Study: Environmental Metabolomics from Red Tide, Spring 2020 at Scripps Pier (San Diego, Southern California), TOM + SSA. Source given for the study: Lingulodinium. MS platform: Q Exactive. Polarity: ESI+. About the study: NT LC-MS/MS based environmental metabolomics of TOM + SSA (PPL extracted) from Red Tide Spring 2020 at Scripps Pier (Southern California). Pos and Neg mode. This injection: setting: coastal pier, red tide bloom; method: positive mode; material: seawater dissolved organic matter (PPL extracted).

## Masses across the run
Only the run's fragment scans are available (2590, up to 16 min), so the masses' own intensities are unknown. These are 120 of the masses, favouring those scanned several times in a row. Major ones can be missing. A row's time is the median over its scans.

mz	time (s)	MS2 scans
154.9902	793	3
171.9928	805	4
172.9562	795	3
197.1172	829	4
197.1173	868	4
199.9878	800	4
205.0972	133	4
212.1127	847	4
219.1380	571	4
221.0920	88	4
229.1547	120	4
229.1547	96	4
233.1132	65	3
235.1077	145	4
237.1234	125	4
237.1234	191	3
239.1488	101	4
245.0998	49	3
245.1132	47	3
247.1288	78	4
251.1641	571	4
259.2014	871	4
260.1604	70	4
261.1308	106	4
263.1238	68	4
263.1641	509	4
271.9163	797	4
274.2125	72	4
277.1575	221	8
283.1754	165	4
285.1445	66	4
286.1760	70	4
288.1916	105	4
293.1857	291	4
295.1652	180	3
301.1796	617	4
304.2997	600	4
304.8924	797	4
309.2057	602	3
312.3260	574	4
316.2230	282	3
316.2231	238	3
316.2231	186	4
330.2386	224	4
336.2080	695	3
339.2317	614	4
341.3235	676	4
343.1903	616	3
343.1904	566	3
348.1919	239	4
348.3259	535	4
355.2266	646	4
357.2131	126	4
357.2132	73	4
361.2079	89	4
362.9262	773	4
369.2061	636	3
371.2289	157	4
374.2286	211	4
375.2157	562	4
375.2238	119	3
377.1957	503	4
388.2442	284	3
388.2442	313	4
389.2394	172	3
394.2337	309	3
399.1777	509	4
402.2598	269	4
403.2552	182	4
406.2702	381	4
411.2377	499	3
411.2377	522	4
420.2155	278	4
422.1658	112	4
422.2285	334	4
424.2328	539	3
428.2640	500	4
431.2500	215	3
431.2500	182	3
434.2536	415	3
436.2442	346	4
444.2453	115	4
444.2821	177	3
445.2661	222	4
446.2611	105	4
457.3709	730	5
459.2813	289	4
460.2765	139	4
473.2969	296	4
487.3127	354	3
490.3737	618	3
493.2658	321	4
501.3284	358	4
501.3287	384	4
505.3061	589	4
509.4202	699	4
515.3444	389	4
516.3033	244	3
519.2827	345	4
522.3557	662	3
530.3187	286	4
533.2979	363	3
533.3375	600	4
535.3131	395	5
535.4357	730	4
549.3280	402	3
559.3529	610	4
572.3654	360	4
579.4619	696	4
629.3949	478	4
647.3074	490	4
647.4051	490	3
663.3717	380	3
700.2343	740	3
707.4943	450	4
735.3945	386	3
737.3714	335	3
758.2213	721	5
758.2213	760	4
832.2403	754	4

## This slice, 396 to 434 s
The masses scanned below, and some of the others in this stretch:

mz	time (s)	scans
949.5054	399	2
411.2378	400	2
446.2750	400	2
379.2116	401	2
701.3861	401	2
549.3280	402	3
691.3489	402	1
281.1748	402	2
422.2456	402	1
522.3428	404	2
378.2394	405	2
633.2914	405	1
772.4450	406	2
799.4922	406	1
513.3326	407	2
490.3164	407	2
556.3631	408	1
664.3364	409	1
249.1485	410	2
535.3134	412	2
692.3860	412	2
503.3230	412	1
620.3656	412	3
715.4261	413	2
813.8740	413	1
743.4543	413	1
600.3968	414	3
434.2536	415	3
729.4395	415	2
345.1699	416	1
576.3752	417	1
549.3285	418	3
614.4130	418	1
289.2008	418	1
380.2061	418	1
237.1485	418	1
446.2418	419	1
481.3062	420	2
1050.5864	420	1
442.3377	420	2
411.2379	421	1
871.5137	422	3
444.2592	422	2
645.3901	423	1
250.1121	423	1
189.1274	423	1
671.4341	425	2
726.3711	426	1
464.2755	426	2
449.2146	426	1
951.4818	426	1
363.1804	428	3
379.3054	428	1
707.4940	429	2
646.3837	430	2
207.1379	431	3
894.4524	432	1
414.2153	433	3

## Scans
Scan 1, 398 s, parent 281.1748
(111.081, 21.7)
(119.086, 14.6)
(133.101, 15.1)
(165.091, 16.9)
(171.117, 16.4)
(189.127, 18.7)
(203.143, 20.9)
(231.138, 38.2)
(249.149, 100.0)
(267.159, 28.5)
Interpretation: Ion C16H25O4+, likely [M+H]+ of C16H24O4; structure open. Confidence 0.94.
Annotated peaks:
267.159 = C15H23O4+ (CH2 lost)
249.149 = C15H21O3+ (CH4O lost)
231.138 = C15H19O2+
203.143 = C14H19O+ (C2H6O3 lost)
189.127 = C13H17O+ (C3H8O3 lost)
171.117 = C13H15+
165.091 = C10H13O2+
133.101 = C10H13+
119.086 = C9H11+
111.081 = C7H11O+

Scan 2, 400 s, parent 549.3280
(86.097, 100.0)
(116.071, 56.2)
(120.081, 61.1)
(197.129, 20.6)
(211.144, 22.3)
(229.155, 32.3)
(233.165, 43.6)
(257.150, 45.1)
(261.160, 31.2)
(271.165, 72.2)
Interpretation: Ion C28H45N4O7+, likely [M+H]+ of C28H44N4O7; structure open. Confidence 0.91. Likely class: Polypeptides.
Annotated peaks:
271.165 = C13H23N2O4+
261.160 = C15H21N2O2+
257.150 = C12H21N2O4+
233.165 = C14H21N2O+
229.155 = C11H21N2O3+
211.144 = C11H19N2O2+
197.129 = C10H17N2O2+
116.071 = C5H10NO2+
86.097 = C5H12N+

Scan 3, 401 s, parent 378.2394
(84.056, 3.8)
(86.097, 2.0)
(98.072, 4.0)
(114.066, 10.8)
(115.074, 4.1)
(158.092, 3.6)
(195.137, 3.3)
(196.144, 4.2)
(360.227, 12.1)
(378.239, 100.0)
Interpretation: Low-mass fragments fit 158.092 C6H12N3O2+, 114.066 C4H8N3O+, 98.072 C4H8N3+.

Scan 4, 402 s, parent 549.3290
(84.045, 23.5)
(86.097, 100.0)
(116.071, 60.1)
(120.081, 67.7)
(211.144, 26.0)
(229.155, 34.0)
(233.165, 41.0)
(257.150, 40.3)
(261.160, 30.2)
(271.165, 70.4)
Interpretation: Ion C28H45N4O7+, likely [M+H]+ of C28H44N4O7; structure open. Confidence 0.91. Likely class: Polypeptides.
Annotated peaks:
271.165 = C13H23N2O4+
261.160 = C15H21N2O2+
257.150 = C12H21N2O4+
233.165 = C14H21N2O+
229.155 = C11H21N2O3+
211.144 = C11H19N2O2+
116.071 = C5H10NO2+
86.097 = C5H12N+
84.045 = C4H6NO+

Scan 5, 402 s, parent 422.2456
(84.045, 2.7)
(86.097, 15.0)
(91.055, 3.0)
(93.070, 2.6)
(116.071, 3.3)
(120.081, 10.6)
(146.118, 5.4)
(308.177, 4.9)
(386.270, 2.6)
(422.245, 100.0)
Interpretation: Neutral losses: HCl to 386.270. Low-mass fragments fit 146.118 C7H16NO2+, 116.071 C5H10NO2+, 93.070 C7H9+, 91.055 C7H7+. Possible markers: 91.055 (benzyl or tropylium).

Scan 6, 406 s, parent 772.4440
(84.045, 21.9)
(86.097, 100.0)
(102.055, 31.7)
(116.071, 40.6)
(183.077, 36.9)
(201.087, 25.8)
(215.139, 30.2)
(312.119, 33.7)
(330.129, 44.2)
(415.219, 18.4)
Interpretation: Low-mass fragments fit 116.071 C5H10NO2+, 102.055 C4H8NO2+.

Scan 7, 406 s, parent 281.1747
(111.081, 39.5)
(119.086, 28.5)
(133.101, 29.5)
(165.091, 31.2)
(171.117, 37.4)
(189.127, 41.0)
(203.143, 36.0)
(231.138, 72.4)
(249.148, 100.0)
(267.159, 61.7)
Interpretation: Formula C16H24O4 ([M+H]+), rings plus double bonds: 5. No structure assigned.
Annotated peaks:
267.159 = C15H23O4+ (CH2 lost)
249.148 = C15H21O3+ (CH4O lost)
231.138 = C15H19O2+
203.143 = C14H19O+ (C2H6O3 lost)
189.127 = C13H17O+ (C3H8O3 lost)
171.117 = C13H15+
165.091 = C10H13O2+
133.101 = C10H13+
119.086 = C9H11+
111.081 = C7H11O+

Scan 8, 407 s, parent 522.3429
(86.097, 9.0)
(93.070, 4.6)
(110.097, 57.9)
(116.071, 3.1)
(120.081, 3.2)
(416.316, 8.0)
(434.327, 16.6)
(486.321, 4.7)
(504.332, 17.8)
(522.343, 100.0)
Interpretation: Ion formula C29H48NO7+; adduct and structure open. Confidence 0.99.
Annotated peaks:
522.343 = C29H48NO7+ (precursor)
504.332 = C29H46NO6+ (H2O lost)
486.321 = C29H44NO5+ (2 H2O lost)
434.327 = C26H44NO4+ (C3H4O3 lost)
416.316 = C26H42NO3+
116.071 = C5H10NO2+
110.097 = C7H12N+
93.070 = C7H9+
86.097 = C5H12N+

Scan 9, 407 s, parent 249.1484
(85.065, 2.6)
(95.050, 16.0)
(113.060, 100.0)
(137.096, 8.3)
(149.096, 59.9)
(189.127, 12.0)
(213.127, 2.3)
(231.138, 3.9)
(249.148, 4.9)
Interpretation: Ion formula C15H21O3+; adduct and structure open. Confidence 1.00.
Annotated peaks:
249.148 = C15H21O3+ (precursor)
189.127 = C13H17O+ (C2H4O2 lost)
149.096 = C10H13O+
137.096 = C9H13O+
113.060 = C6H9O2+
95.050 = C6H7O+

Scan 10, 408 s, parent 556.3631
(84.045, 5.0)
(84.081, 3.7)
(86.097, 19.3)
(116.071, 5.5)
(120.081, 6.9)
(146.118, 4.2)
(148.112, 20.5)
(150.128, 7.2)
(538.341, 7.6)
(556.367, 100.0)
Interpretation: Low-mass fragments fit 150.128 C10H16N+, 148.112 C10H14N+, 146.118 C7H16NO2+, 116.071 C5H10NO2+.

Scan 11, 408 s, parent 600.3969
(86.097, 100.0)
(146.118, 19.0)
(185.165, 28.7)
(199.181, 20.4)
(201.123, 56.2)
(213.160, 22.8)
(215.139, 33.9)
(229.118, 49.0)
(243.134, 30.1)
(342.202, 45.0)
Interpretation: Ion C29H54N5O8+, likely [M+H]+ of C29H53N5O8; structure open. Confidence 0.98.
Annotated peaks:
342.202 = C16H28N3O5+
243.134 = C11H19N2O4+
229.118 = C10H17N2O4+
215.139 = C10H19N2O3+
213.160 = C11H21N2O2+
201.123 = C9H17N2O3+
199.181 = C11H23N2O+
185.165 = C10H21N2O+
146.118 = C7H16NO2+
86.097 = C5H12N+

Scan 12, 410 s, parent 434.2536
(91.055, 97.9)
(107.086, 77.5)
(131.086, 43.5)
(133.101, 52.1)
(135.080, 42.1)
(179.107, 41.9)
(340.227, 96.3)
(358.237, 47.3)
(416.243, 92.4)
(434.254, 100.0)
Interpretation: Ion C24H36NO6+, likely [M+H]+ of C24H35NO6; structure open. Confidence 0.89.
Annotated peaks:
434.254 = C24H36NO6+ (precursor)
416.243 = C24H34NO5+ (H2O lost)
358.237 = C22H32NO3+ (C2H4O3 lost)
340.227 = C22H30NO2+ (C2H6O4 lost)
179.107 = C11H15O2+
135.080 = C9H11O+
133.101 = C10H13+
131.086 = C10H11+
107.086 = C8H11+
91.055 = C7H7+

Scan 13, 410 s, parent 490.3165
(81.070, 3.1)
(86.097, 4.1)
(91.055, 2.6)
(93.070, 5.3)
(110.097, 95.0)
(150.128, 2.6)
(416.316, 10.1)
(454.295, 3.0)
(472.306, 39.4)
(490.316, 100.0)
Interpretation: Ion formula C28H44NO6+; adduct and structure open. Confidence 1.00.
Annotated peaks:
490.316 = C28H44NO6+ (precursor)
472.306 = C28H42NO5+ (H2O lost)
416.316 = C26H42NO3+ (C2H2O3 lost)
110.097 = C7H12N+
93.070 = C7H9+
86.097 = C5H12N+

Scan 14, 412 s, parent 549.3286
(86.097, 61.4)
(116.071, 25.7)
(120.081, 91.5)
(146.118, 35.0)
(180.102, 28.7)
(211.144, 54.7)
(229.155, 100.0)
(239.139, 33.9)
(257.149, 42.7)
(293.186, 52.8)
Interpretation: Ion C28H45N4O7+, likely [M+H]+ of C28H44N4O7; structure open. Confidence 0.91. Likely class: Polypeptides.
Annotated peaks:
293.186 = C16H25N2O3+
257.149 = C12H21N2O4+
239.139 = C12H19N2O3+
229.155 = C11H21N2O3+
211.144 = C11H19N2O2+
180.102 = C10H14NO2+
146.118 = C7H16NO2+
116.071 = C5H10NO2+
86.097 = C5H12N+

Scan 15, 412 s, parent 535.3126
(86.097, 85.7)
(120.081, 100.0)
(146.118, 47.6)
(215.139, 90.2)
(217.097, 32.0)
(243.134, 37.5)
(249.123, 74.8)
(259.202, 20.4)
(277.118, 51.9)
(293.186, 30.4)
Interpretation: Ion C27H43N4O7+, likely [M+H]+ of C27H42N4O7; structure open. Confidence 0.98. Likely class: Polypeptides.
Annotated peaks:
293.186 = C16H25N2O3+
277.118 = C14H17N2O4+
259.202 = C13H27N2O3+
249.123 = C13H17N2O3+
243.134 = C11H19N2O4+
217.097 = C12H13N2O2+
215.139 = C10H19N2O3+
146.118 = C7H16NO2+
86.097 = C5H12N+

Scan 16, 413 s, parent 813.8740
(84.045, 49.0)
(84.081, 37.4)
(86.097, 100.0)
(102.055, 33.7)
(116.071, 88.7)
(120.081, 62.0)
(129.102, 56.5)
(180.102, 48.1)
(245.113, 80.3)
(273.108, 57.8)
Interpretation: Low-mass fragments fit 116.071 C5H10NO2+, 102.055 C4H8NO2+.

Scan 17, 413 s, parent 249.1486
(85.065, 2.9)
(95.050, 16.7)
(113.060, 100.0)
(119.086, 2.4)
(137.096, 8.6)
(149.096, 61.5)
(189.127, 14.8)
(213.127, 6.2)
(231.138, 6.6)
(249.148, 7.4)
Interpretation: Ion formula C15H21O3+; adduct and structure open. Confidence 1.00.
Annotated peaks:
249.148 = C15H21O3+ (precursor)
231.138 = C15H19O2+ (H2O lost)
213.127 = C15H17O+ (2 H2O lost)
189.127 = C13H17O+ (C2H4O2 lost)
149.096 = C10H13O+
137.096 = C9H13O+
113.060 = C6H9O2+
95.050 = C6H7O+

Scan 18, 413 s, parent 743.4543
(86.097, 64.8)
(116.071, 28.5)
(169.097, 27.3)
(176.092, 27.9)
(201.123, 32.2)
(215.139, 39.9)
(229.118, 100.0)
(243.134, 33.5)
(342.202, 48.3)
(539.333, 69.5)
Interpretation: Low-mass fragments fit 169.097 C8H13N2O2+, 116.071 C5H10NO2+.

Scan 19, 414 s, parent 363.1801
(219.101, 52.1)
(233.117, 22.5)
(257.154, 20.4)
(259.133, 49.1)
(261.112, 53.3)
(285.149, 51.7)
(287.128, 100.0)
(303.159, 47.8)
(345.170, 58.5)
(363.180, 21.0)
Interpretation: Ion C20H27O6+, likely [M+H]+ of C20H26O6; structure open. Confidence 0.96.
Annotated peaks:
363.180 = C20H27O6+ (precursor)
345.170 = C20H25O5+ (H2O lost)
303.159 = C18H23O4+ (C2H4O2 lost)
287.128 = C17H19O4+ (C3H8O2 lost)
285.149 = C18H21O3+ (C2H6O3 lost)
261.112 = C15H17O4+
259.133 = C16H19O3+
257.154 = C17H21O2+
233.117 = C14H17O3+
219.101 = C13H15O3+

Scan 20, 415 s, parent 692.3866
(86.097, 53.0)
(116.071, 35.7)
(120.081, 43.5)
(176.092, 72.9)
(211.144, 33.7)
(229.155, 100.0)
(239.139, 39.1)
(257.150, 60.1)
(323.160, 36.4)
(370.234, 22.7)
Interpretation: Ion C34H54N5O10+, likely [M+H]+ of C34H53N5O10; structure open. Confidence 0.96. Likely class: Polypeptides.
Annotated peaks:
370.234 = C18H32N3O5+
323.160 = C16H23N2O5+
257.150 = C12H21N2O4+
239.139 = C12H19N2O3+
229.155 = C11H21N2O3+
211.144 = C11H19N2O2+
176.092 = C7H14NO4+
116.071 = C5H10NO2+
86.097 = C5H12N+

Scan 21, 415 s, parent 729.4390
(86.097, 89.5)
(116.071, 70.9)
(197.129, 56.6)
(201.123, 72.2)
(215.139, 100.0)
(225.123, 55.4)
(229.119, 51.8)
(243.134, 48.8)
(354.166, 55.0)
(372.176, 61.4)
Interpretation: Low-mass fragments fit 116.071 C5H10NO2+.

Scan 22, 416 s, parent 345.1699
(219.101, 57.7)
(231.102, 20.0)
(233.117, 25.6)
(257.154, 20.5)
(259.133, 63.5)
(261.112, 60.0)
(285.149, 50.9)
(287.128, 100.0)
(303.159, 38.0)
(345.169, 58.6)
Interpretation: The ion is best explained as C20H25O5+.
Annotated peaks:
345.169 = C20H25O5+ (precursor)
303.159 = C18H23O4+ (C2H2O lost)
287.128 = C17H19O4+ (C3H6O lost)
285.149 = C18H21O3+ (C2H4O2 lost)
261.112 = C15H17O4+ (C5H8O lost)
259.133 = C16H19O3+ (C4H6O2 lost)
257.154 = C17H21O2+ (C3H4O3 lost)
233.117 = C14H17O3+
231.102 = C14H15O3+
219.101 = C13H15O3+

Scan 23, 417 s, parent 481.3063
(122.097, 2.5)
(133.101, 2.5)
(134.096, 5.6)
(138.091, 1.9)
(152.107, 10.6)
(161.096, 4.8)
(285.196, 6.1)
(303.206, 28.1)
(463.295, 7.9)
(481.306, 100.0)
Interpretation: Ion formula C29H41N2O4+; adduct and structure open. Confidence 0.98.
Annotated peaks:
481.306 = C29H41N2O4+ (precursor)
463.295 = C29H39N2O3+ (H2O lost)
303.206 = C18H27N2O2+
285.196 = C18H25N2O+
161.096 = C11H13O+
152.107 = C9H14NO+
138.091 = C8H12NO+
134.096 = C9H12N+
133.101 = C10H13+
122.097 = C8H12N+

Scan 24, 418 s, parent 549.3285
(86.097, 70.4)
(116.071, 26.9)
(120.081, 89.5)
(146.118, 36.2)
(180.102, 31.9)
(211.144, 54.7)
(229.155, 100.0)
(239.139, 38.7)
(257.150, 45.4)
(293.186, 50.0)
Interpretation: Ion C28H45N4O7+, likely [M+H]+ of C28H44N4O7; structure open. Confidence 0.91.
Annotated peaks:
293.186 = C16H25N2O3+
257.150 = C12H21N2O4+
239.139 = C12H19N2O3+
229.155 = C11H21N2O3+
211.144 = C11H19N2O2+
180.102 = C10H14NO2+
146.118 = C7H16NO2+
116.071 = C5H10NO2+
86.097 = C5H12N+

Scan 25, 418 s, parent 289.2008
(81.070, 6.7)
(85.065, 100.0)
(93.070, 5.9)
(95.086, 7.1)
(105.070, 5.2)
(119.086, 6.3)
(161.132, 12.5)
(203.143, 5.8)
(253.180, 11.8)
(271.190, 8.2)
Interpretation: Ion C15H29O5+, likely [M+H]+ of C15H28O5; structure open. Confidence 0.86.
Annotated peaks:
271.190 = C15H27O4+ (H2O lost)
253.180 = C15H25O3+ (2 H2O lost)
203.143 = C14H19O+
161.132 = C12H17+
119.086 = C9H11+
105.070 = C8H9+
95.086 = C7H11+
93.070 = C7H9+
85.065 = C5H9O+
81.070 = C6H9+

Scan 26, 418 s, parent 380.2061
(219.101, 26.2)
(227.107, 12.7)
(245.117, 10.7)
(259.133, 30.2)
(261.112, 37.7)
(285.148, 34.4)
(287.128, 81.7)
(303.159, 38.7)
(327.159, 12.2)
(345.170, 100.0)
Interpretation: Ion C20H30NO6+, likely [M+NH4]+ of C20H26O6; structure open. Confidence 0.99.
Annotated peaks:
345.170 = C20H25O5+ (H2O + NH3 lost)
327.159 = C20H23O4+ (2 H2O + NH3 lost)
303.159 = C18H23O4+ (C2H7NO2 lost)
287.128 = C17H19O4+
285.148 = C18H21O3+
261.112 = C15H17O4+
259.133 = C16H19O3+
245.117 = C15H17O3+
219.101 = C13H15O3+

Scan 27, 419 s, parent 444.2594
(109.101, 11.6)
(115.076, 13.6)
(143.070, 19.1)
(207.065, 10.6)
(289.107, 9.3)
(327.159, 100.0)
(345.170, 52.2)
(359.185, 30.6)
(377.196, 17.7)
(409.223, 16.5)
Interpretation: Ion C22H38NO8+, likely [M+NH4]+ of C22H34O8; structure open. Confidence 0.98.
Annotated peaks:
409.223 = C22H33O7+ (H2O + NH3 lost)
377.196 = C21H29O6+
359.185 = C21H27O5+
345.170 = C20H25O5+
327.159 = C20H23O4+
207.065 = C11H11O4+
143.070 = C7H11O3+
115.076 = C6H11O2+
109.101 = C8H13+

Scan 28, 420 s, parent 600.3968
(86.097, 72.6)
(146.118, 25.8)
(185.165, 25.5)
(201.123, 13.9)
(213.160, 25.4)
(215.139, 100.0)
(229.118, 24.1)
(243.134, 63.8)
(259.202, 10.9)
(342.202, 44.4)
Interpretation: Ion C29H54N5O8+, likely [M+H]+ of C29H53N5O8; structure open. Confidence 0.99.
Annotated peaks:
342.202 = C16H28N3O5+
259.202 = C13H27N2O3+
243.134 = C11H19N2O4+
229.118 = C10H17N2O4+
215.139 = C10H19N2O3+
213.160 = C11H21N2O2+
201.123 = C9H17N2O3+
185.165 = C10H21N2O+
146.118 = C7H16NO2+
86.097 = C5H12N+

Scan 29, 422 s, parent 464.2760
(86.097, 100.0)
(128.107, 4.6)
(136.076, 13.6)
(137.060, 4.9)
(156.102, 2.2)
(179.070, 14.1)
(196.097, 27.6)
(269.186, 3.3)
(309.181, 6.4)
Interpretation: Ion C24H38N3O6+, likely [M+H]+ of C24H37N3O6; structure open. Confidence 0.98.
Annotated peaks:
309.181 = C16H25N2O4+
196.097 = C10H14NO3+
179.070 = C10H11O3+
137.060 = C8H9O2+
136.076 = C8H10NO+
128.107 = C7H14NO+
86.097 = C5H12N+

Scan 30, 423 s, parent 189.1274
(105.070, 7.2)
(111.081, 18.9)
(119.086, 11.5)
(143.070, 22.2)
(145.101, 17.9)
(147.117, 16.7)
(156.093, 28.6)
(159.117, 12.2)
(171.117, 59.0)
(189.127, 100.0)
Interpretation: Ion formula C13H17O+; adduct and structure open. Confidence 1.00.
Annotated peaks:
189.127 = C13H17O+ (precursor)
171.117 = C13H15+ (H2O lost)
159.117 = C12H15+ (CH2O lost)
156.093 = C12H12+•
147.117 = C11H15+ (C2H2O lost)
145.101 = C11H13+ (C2H4O lost)
119.086 = C9H11+ (C4H6O lost)
111.081 = C7H11O+ (C6H6 lost)
105.070 = C8H9+ (C5H8O lost)

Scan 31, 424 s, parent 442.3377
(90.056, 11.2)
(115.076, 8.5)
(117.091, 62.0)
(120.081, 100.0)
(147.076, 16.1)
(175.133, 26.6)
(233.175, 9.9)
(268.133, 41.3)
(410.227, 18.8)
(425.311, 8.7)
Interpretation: Ion formula C21H48NO8+; adduct and structure open. Confidence 0.98. Likely class: Organooxygen compounds.
Annotated peaks:
425.311 = C21H45O8+ (NH3 lost)
233.175 = C12H25O4+
175.133 = C9H19O3+
117.091 = C6H13O2+
115.076 = C6H11O2+

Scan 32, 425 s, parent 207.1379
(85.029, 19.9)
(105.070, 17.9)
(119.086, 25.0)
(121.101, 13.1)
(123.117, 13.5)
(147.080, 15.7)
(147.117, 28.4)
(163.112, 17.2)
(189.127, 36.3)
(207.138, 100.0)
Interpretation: Ion formula C13H19O2+; adduct and structure open. May be an in-source fragment. Confidence 1.00.
Annotated peaks:
207.138 = C13H19O2+ (precursor)
189.127 = C13H17O+ (H2O lost)
163.112 = C11H15O+ (C2H4O lost)
147.117 = C11H15+ (C2H4O2 lost)
147.080 = C10H11O+ (C3H8O lost)
123.117 = C9H15+ (C4H4O2 lost)
121.101 = C9H13+ (C4H6O2 lost)
119.086 = C9H11+ (C4H8O2 lost)
105.070 = C8H9+
85.029 = C4H5O2+

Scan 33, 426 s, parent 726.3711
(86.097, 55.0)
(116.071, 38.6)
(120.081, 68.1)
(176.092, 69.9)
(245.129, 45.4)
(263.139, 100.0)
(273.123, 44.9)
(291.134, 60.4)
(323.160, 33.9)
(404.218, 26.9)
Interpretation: Low-mass fragments fit 116.071 C5H10NO2+.

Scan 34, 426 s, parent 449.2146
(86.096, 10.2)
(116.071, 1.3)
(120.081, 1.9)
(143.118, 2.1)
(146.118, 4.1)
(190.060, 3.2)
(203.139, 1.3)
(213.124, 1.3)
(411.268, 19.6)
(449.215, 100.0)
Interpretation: Comes out with scan 27, and the two masses fit one molecule, C22H34O8, as [M+NH4]+ there and [M+Na]+ here. Going by this scan only: Low-mass fragments fit 146.118 C7H16NO2+, 143.118 C7H15N2O+, 116.071 C5H10NO2+, 86.096 C5H12N+. Possible markers: 86.096 (leucine or isoleucine immonium).

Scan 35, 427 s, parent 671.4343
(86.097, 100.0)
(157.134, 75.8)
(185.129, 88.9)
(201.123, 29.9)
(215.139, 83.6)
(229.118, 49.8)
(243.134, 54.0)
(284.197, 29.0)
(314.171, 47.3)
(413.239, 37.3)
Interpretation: Ion C32H59N6O9+, likely [M+H]+ of C32H58N6O9; structure open. Confidence 0.99.
Annotated peaks:
413.239 = C19H33N4O6+
314.171 = C14H24N3O5+
284.197 = C14H26N3O3+
243.134 = C11H19N2O4+
229.118 = C10H17N2O4+
215.139 = C10H19N2O3+
201.123 = C9H17N2O3+
185.129 = C9H17N2O2+
157.134 = C8H17N2O+
86.097 = C5H12N+

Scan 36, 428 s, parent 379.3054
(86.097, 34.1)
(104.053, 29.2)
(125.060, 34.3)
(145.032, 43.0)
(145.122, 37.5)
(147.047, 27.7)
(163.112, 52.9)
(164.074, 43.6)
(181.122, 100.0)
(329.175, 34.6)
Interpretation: Low-mass fragments fit 163.112 C11H15O+, 145.122 C8H17O2+, 125.060 C7H9O2+.

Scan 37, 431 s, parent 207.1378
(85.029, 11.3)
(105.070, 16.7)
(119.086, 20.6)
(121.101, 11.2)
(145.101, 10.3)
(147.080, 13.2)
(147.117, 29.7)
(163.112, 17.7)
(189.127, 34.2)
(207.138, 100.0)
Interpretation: Ion C13H19O2+, likely [M+H]+ of C13H18O2; structure open. Confidence 0.77.
Annotated peaks:
207.138 = C13H19O2+ (precursor)
189.127 = C13H17O+ (H2O lost)
163.112 = C11H15O+ (C2H4O lost)
147.117 = C11H15+ (C2H4O2 lost)
147.080 = C10H11O+ (C3H8O lost)
145.101 = C11H13+ (C2H6O2 lost)
121.101 = C9H13+ (C4H6O2 lost)
119.086 = C9H11+ (C4H8O2 lost)
105.070 = C8H9+
85.029 = C4H5O2+
Possible structures for C13H18O2 [M+H]+ (probability):
CC1=CCC2(O1)C(C)=CC(=O)CC2(C)C 0.03
4-Oxo-b-ionone, CC(=O)C=CC1=C(C)C(=O)CCC1(C)C 0.03
3,5,5-trimethyl-4-[(E)-3-oxobut-1-enyl]cyclohex-2-en-1-one, CC(=O)C=CC1C(C)=CC(=O)CC1(C)C 0.03
C=C1C=CCC(C)(C)C1(O)C=CC(C)=O 0.03
none of these 0.88

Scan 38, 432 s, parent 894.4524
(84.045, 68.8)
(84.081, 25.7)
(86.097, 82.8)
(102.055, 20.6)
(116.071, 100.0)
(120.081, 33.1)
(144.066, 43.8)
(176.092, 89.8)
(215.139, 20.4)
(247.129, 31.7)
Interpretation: Low-mass fragments fit 144.066 C6H10NO3+, 116.071 C5H10NO2+, 102.055 C4H8NO2+.

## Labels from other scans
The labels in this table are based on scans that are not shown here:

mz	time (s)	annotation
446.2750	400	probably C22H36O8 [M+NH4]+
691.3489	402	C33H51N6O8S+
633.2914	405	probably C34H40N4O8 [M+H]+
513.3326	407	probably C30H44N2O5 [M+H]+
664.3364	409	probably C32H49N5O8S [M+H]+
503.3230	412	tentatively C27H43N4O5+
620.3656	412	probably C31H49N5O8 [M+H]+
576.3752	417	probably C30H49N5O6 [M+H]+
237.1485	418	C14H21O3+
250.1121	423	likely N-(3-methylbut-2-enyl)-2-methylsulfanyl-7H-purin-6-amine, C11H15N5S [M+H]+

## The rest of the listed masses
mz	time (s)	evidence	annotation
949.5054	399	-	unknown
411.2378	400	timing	probably [M+H-H2O]+ of the molecule that gives 446.2750 (C22H36O8)
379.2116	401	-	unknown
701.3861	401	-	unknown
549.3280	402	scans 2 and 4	probably C28H44N4O7 [M+H]+
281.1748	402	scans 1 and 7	probably C16H24O4 [M+H]+
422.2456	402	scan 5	unknown
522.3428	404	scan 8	C29H48NO7+
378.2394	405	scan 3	unknown
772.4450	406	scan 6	unknown
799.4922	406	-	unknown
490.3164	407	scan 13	C28H44NO6+
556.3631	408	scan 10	unknown
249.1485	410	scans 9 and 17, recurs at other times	C15H21O3+ (perhaps background, or a peak's tail)
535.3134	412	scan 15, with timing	probably C27H42N4O7 [M+H]+, though it may just be [M+Na]+ of the molecule that gives 513.3326 (C30H44N2O5)
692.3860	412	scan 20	probably C34H53N5O10 [M+H]+
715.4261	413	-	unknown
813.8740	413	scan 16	unknown
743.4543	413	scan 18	unknown
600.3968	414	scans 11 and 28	probably C29H53N5O8 [M+H]+
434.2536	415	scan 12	probably C24H35NO6 [M+H]+
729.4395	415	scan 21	unknown
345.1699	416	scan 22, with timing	probably [M+H-H2O]+ of the molecule that gives 380.2061 (C20H26O6)
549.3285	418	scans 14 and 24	probably C28H44N4O7 [M+H]+
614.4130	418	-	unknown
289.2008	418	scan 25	probably C15H28O5 [M+H]+
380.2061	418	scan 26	probably C20H26O6 [M+NH4]+
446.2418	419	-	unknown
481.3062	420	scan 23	C29H41N2O4+
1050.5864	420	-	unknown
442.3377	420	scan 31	C21H48NO8+
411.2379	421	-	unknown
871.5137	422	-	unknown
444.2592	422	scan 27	probably C22H34O8 [M+NH4]+
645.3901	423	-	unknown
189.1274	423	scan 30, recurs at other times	C13H17O+ (perhaps background, or a peak's tail)
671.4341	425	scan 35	probably C32H58N6O9 [M+H]+
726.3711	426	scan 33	unknown
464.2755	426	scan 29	probably C24H37N3O6 [M+H]+
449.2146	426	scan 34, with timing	probably [M+Na]+ of the molecule that gives 444.2592 (C22H34O8)
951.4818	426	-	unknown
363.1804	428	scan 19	probably C20H26O6 [M+H]+
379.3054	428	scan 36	unknown
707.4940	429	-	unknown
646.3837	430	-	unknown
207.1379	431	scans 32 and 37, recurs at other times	probably C13H18O2 [M+H]+ (perhaps background, or a peak's tail)
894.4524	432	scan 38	unknown
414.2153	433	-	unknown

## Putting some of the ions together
- At 400 s, 2 masses probably come from one molecule, C22H36O8: 446.2750 [M+NH4]+ and 411.2378 [M+H-H2O]+.
- At 418 s, 2 masses probably come from one molecule, C20H26O6: 380.2061 [M+NH4]+ and 345.1699 [M+H-H2O]+.
- At 422 s, 2 masses probably come from one molecule, C22H34O8: 444.2592 [M+NH4]+ and 449.2146 [M+Na]+.